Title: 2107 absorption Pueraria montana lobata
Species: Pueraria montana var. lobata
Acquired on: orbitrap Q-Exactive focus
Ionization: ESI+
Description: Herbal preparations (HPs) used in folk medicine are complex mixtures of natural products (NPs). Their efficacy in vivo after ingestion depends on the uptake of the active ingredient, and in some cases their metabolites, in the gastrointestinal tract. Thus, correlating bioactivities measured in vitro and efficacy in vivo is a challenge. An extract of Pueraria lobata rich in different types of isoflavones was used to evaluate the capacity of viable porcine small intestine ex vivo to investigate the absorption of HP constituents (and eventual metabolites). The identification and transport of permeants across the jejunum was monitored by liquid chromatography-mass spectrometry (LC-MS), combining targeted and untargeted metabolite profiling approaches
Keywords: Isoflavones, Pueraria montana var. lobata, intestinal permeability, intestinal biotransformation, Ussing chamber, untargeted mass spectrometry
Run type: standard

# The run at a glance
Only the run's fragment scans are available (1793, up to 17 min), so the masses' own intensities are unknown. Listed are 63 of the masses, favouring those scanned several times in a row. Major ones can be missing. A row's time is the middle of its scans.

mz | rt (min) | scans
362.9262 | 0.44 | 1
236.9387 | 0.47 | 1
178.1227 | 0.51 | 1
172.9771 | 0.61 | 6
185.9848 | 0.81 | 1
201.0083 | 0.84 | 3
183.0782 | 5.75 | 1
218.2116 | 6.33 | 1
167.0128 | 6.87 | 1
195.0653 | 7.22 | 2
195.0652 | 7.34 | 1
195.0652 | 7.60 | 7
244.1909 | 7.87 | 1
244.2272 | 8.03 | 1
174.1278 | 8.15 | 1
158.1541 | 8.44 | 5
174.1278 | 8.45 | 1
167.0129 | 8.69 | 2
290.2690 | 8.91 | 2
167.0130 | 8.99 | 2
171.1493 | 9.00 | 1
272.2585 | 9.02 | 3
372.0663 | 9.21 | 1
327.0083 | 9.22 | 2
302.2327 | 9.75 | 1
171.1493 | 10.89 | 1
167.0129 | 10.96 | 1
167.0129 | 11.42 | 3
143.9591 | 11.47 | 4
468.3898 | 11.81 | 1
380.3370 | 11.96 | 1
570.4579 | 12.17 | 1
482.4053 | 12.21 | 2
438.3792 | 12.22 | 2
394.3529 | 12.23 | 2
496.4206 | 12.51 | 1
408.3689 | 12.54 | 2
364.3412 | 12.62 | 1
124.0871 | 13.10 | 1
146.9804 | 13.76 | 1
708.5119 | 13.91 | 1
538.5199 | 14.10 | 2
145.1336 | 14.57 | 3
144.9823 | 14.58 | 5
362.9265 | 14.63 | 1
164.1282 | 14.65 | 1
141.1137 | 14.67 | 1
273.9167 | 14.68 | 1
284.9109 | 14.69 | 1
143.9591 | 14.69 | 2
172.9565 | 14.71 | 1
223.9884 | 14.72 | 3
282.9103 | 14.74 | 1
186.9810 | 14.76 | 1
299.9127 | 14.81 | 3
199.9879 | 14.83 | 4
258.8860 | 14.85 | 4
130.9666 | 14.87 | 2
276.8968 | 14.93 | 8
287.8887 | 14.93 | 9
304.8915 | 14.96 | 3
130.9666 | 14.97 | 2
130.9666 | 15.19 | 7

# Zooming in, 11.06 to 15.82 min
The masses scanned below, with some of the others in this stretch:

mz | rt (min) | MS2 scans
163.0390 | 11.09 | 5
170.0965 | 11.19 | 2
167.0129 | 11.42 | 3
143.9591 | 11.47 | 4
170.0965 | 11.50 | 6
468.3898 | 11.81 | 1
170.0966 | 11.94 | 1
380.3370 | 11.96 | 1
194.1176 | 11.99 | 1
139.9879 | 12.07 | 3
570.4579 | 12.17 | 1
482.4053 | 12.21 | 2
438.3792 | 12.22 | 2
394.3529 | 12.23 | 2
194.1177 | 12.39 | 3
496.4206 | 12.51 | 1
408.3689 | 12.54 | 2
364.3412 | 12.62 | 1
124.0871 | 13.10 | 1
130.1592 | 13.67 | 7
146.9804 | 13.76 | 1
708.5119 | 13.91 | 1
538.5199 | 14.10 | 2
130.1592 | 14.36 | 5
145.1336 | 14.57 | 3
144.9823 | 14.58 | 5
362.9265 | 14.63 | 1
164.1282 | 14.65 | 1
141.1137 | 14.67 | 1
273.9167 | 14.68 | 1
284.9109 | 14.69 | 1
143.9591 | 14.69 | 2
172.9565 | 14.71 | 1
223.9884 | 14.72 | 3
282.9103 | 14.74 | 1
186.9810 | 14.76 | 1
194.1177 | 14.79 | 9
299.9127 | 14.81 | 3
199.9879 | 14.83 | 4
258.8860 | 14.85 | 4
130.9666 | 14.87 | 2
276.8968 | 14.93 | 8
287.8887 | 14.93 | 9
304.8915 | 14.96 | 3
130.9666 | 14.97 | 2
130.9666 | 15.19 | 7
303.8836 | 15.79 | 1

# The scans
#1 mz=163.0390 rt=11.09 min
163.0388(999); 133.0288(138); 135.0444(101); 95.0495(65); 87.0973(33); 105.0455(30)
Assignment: C9H7O3+; most likely C9H6O3 as [M+H]+. No structure assigned.
Ranked candidates:
  4-Methylphthalic anhydride, Cc1ccc2c(c1)C(=O)OC2=O as [M+H]+ 0.44
  3-hydroxy-4-methoxy-3H-2-benzofuran-1-one, COc1cccc2c1C(O)OC2=O as [M+H-H2O]+ 0.06
  3-hydroxy-7-methoxy-3H-2-benzofuran-1-one, COc1cccc2c1C(=O)OC2O as [M+H-H2O]+ 0.04
  something else 0.46
Assigned peaks:
  163.0388 C9H7O3+ (precursor)
  135.0444 C8H7O2+ (loss of CO)
  133.0288 C8H5O2+ (loss of CH2O)

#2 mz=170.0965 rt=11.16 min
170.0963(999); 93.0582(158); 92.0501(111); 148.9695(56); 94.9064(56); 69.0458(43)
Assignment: Composition C12H12N+; not identified further.
Assigned peaks:
  170.0963 C12H12N+ (precursor)
  93.0582 C6H7N+•
  92.0501 C6H6N+ (loss of C6H6)

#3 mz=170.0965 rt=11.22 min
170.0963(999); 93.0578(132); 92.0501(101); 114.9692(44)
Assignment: Composition C12H12N+; not identified further.
Assigned peaks:
  170.0963 C12H12N+ (precursor)
  93.0578 C6H7N+•
  92.0501 C6H6N+ (loss of C6H6)

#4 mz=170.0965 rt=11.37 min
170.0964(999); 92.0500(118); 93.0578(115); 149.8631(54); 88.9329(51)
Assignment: Composition C12H12N+; not identified further. Class: Benzene and substituted derivatives.
Assigned peaks:
  170.0964 C12H12N+ (precursor)
  93.0578 C6H7N+•
  92.0500 C6H6N+ (loss of C6H6)

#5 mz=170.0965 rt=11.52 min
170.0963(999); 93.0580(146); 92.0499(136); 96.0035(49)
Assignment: Composition C12H12N+; not identified further.
Assigned peaks:
  170.0963 C12H12N+ (precursor)
  93.0580 C6H7N+•
  92.0499 C6H6N+ (loss of C6H6)

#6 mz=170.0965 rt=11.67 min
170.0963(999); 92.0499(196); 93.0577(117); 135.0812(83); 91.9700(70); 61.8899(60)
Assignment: Composition C12H12N+; not identified further.
Assigned peaks:
  170.0963 C12H12N+ (precursor)
  93.0577 C6H7N+•
  92.0499 C6H6N+ (loss of C6H6)

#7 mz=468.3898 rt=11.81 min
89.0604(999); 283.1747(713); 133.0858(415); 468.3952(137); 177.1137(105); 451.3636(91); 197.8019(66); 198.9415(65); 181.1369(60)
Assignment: C24H54NO7+; most likely C24H50O7 as [M+NH4]+. No structure assigned.
Ranked candidates for C24H50O7 [M+NH4]+:
  Hexaethylene glycol monododecyl ether, CCCCCCCCCCCCOCCOCCOCCOCCOCCOCCO 0.38
  CCCCCCCCCCC(C)OCCOCCOCCOCCOCCOCCO (in silico) 0.05
  something else 0.57
Assigned peaks:
  468.3952 C24H54NO7+ (precursor)
  451.3636 C24H51O7+ (loss of NH3)
  283.1747 C12H27O7+ (loss of C12H27N)

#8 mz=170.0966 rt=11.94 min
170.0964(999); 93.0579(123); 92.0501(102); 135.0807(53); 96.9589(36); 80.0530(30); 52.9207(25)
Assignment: Composition C12H12N+; not identified further.
Assigned peaks:
  170.0964 C12H12N+ (precursor)
  93.0579 C6H7N+•
  92.0501 C6H6N+ (loss of C6H6)

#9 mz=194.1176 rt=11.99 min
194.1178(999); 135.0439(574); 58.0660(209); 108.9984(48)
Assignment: C11H16NO2+; most likely C11H15NO2 as [M+H]+. No structure assigned.
Ranked candidates for C11H15NO2 [M+H]+:
  1,3-Benzodioxolylbutanamine, CCC(N)Cc1ccc2c(c1)OCO2 0.15
  3-[[ethyl(methyl)amino]methyl]benzoic acid, CCN(C)Cc1cccc(C(=O)O)c1 0.04
  something else 0.81
Assigned peaks:
  194.1178 C11H16NO2+ (precursor)
  135.0439 C8H7O2+ (loss of C3H9N)
  58.0660 C3H8N+ (loss of C8H8O2)

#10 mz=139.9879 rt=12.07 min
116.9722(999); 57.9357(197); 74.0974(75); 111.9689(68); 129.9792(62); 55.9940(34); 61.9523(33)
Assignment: Reads as inorganic or metal-containing ion.

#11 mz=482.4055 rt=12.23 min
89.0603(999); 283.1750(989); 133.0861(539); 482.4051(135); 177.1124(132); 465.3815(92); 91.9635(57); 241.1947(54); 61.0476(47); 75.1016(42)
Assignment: C25H56NO7+; most likely C25H52O7 as [M+NH4]+. No structure assigned.
Ranked candidates for C25H52O7 [M+NH4]+:
  CCCCCCCCCCCCCOCCOCCOCCOCCOCCOCCO 0.28
  CCCCCCCCCCCC(C)OCCOCCOCCOCCOCCOCCO (in silico) 0.06
  something else 0.66
Assigned peaks:
  482.4051 C25H56NO7+ (precursor)
  283.1750 C12H27O7+ (loss of C13H29N)
  241.1947 C18H25+

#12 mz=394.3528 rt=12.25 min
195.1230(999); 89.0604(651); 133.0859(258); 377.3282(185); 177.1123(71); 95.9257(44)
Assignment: C21H48NO5+; most likely C21H44O5 as [M+NH4]+. No structure assigned.
Ranked candidates for C21H44O5 [M+NH4]+:
  2-[2-[2-(2-tridecoxyethoxy)ethoxy]ethoxy]ethanol, CCCCCCCCCCCCCOCCOCCOCCOCCO 0.13
  2-[2-[2-(2-tridecan-7-yloxyethoxy)ethoxy]ethoxy]ethanol, CCCCCCC(CCCCCC)OCCOCCOCCOCCO 0.06
  CCCCCCCCCCCC(C)OCCOCCOCCOCCO (in silico) 0.04
  something else 0.77
Assigned peaks:
  195.1230 C8H19O5+ (loss of C13H29N)

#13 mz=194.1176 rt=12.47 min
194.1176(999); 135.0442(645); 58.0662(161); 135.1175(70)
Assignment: Composition C11H16NO2+; not identified further.
Assigned peaks:
  194.1176 C11H16NO2+ (precursor)
  135.1175 C10H15+ (loss of CHNO2)
  135.0442 C8H7O2+ (loss of C3H9N)

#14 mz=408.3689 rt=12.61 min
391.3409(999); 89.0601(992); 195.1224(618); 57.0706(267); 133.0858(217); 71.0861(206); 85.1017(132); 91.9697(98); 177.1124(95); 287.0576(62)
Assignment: Composition C22H50NO5+; not identified further. Class: Organooxygen compounds.
Assigned peaks:
  195.1224 C8H19O5+
  85.1017 C6H13+
  71.0861 C5H11+
  57.0706 C4H9+

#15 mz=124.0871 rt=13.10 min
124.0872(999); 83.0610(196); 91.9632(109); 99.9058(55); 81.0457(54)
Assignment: Tentative composition C6H10N3+.
Assigned peaks:
  124.0872 C6H10N3+ (precursor)
  83.0610 C4H7N2+ (loss of C2H3N)
  81.0457 C4H5N2+ (loss of C2H5N)

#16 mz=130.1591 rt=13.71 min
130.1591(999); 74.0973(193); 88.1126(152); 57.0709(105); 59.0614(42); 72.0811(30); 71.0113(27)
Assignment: Composition C8H20N+; not identified further.
Assigned peaks:
  130.1591 C8H20N+ (precursor)
  88.1126 C5H14N+ (loss of C3H6)
  74.0973 C4H12N+ (loss of C4H8)
  72.0811 C4H10N+ (loss of C4H10)
  57.0709 C4H9+ (loss of C4H11N)

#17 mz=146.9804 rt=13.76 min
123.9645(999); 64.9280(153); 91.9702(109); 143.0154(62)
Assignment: Reads as inorganic or metal-containing ion.

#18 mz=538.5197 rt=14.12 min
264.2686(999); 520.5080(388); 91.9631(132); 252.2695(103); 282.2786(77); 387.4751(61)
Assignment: Level 3: Cer 18:1;O2/16:0 | C34H67NO3 | [M+H]+. Double-bond positions are not determined.
Assigned peaks:
  520.5080 C34H66NO2+ (loss of H2O)
  282.2786 C18H36NO+
  264.2686 C18H34N+
  252.2695 C17H34N+

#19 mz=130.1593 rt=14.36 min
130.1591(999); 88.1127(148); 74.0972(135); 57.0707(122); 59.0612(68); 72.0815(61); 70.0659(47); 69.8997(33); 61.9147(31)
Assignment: Composition C8H20N+; not identified further.
Assigned peaks:
  130.1591 C8H20N+ (precursor)
  88.1127 C5H14N+ (loss of C3H6)
  74.0972 C4H12N+ (loss of C4H8)
  72.0815 C4H10N+ (loss of C4H10)
  57.0707 C4H9+ (loss of C4H11N)

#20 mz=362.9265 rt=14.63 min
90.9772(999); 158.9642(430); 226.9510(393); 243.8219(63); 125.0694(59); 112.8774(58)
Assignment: Reads as salt cluster ion.

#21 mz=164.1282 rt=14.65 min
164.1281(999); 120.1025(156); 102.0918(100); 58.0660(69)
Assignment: Likely tris(2-hydroxyethyl)-methylazanium, C[N+](CCO)(CCO)CCO (C7H18NO3, [M]+). Class: Organonitrogen compounds.
Ranked candidates for C7H18NO3 [M]+:
  tris(2-hydroxyethyl)-methylazanium, C[N+](CCO)(CCO)CCO 0.74
  something else 0.26
Assigned peaks:
  164.1281 C7H18NO3+ (precursor)
  120.1025 C5H14NO2+ (loss of C2H4O)
  102.0918 C5H12NO+ (loss of C2H6O2)
  58.0660 C3H8N+ (loss of C4H10O3)

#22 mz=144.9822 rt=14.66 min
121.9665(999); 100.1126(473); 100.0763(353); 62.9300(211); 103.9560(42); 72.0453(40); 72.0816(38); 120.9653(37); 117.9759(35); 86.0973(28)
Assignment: No confident formula. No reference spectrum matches.

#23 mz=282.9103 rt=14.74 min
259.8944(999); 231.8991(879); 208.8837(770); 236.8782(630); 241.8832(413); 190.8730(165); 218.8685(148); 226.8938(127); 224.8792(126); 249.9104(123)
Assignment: Reads as inorganic or metal-containing ion.

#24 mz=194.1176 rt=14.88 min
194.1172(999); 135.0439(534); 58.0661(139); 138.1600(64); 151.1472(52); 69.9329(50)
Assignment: C11H16NO2+; most likely C11H15NO2 as [M+H]+. No structure assigned.
Ranked candidates for C11H15NO2 [M+H]+:
  1,3-Benzodioxolylbutanamine, CCC(N)Cc1ccc2c(c1)OCO2 0.16
  something else 0.84
Assigned peaks:
  194.1172 C11H16NO2+ (precursor)
  135.0439 C8H7O2+ (loss of C3H9N)
  58.0661 C3H8N+ (loss of C8H8O2)

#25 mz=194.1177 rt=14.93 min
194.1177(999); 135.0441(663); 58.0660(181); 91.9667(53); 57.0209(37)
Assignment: C11H16NO2+; most likely C11H15NO2 as [M+H]+. No structure assigned.
Ranked candidates for C11H15NO2 [M+H]+:
  1,3-Benzodioxolylbutanamine, CCC(N)Cc1ccc2c(c1)OCO2 0.15
  something else 0.85
Assigned peaks:
  194.1177 C11H16NO2+ (precursor)
  135.0441 C8H7O2+ (loss of C3H9N)
  58.0660 C3H8N+ (loss of C8H8O2)

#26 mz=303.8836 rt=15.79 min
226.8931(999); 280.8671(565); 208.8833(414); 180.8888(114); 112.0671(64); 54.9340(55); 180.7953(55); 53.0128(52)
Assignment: Reads as inorganic or metal-containing ion.

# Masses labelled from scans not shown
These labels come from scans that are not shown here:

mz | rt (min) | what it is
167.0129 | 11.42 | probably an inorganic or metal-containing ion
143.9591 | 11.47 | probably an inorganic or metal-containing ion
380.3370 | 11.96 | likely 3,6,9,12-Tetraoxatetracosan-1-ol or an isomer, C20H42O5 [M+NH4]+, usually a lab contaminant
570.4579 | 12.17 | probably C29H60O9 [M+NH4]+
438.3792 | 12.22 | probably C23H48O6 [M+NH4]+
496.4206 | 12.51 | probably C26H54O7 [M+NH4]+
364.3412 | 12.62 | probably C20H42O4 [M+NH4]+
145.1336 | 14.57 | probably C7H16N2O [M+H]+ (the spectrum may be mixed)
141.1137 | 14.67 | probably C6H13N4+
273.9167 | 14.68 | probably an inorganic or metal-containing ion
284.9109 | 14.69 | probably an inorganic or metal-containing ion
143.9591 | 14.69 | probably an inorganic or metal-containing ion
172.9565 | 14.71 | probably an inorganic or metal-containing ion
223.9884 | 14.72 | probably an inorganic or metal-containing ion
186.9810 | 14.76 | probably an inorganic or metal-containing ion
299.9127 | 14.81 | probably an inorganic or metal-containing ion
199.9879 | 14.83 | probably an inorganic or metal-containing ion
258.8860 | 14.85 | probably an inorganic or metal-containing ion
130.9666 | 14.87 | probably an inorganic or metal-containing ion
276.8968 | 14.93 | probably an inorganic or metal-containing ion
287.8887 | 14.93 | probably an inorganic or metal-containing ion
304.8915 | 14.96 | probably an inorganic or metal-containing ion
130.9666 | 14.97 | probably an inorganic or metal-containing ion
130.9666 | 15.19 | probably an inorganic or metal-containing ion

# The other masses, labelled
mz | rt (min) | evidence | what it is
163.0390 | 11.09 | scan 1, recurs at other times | probably C9H6O3 [M+H]+ (perhaps background, or a peak's tail)
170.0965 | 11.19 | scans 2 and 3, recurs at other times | C12H12N+ (perhaps background, or a peak's tail)
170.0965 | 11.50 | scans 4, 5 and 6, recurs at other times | C12H12N+ (perhaps background, or a peak's tail)
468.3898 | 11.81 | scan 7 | probably C24H50O7 [M+NH4]+
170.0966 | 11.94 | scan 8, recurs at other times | C12H12N+ (perhaps background, or a peak's tail)
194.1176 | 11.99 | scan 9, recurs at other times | probably C11H15NO2 [M+H]+ (perhaps background, or a peak's tail)
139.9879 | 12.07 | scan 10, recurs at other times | probably an inorganic or metal-containing ion (perhaps background, or a peak's tail)
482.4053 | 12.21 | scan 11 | probably C25H52O7 [M+NH4]+
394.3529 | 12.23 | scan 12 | probably C21H44O5 [M+NH4]+
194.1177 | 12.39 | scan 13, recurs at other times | C11H16NO2+ (perhaps background, or a peak's tail)
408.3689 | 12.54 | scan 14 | C22H50NO5+
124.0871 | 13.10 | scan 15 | tentatively C6H10N3+
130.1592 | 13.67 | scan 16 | C8H20N+
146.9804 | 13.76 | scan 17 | probably an inorganic or metal-containing ion
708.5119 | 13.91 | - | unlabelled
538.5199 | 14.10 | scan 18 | Cer 18:1;O2/16:0, C34H67NO3 [M+H]+
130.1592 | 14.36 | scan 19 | C8H20N+
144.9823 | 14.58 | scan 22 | unlabelled
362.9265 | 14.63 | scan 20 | probably a salt cluster ion
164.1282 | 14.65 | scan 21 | likely tris(2-hydroxyethyl)-methylazanium, C7H18NO3 [M]+, usually a lab contaminant
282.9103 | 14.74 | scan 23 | probably an inorganic or metal-containing ion
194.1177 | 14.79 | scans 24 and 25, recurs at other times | probably C11H15NO2 [M+H]+ (perhaps background, or a peak's tail)
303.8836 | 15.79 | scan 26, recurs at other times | probably an inorganic or metal-containing ion (perhaps background, or a peak's tail)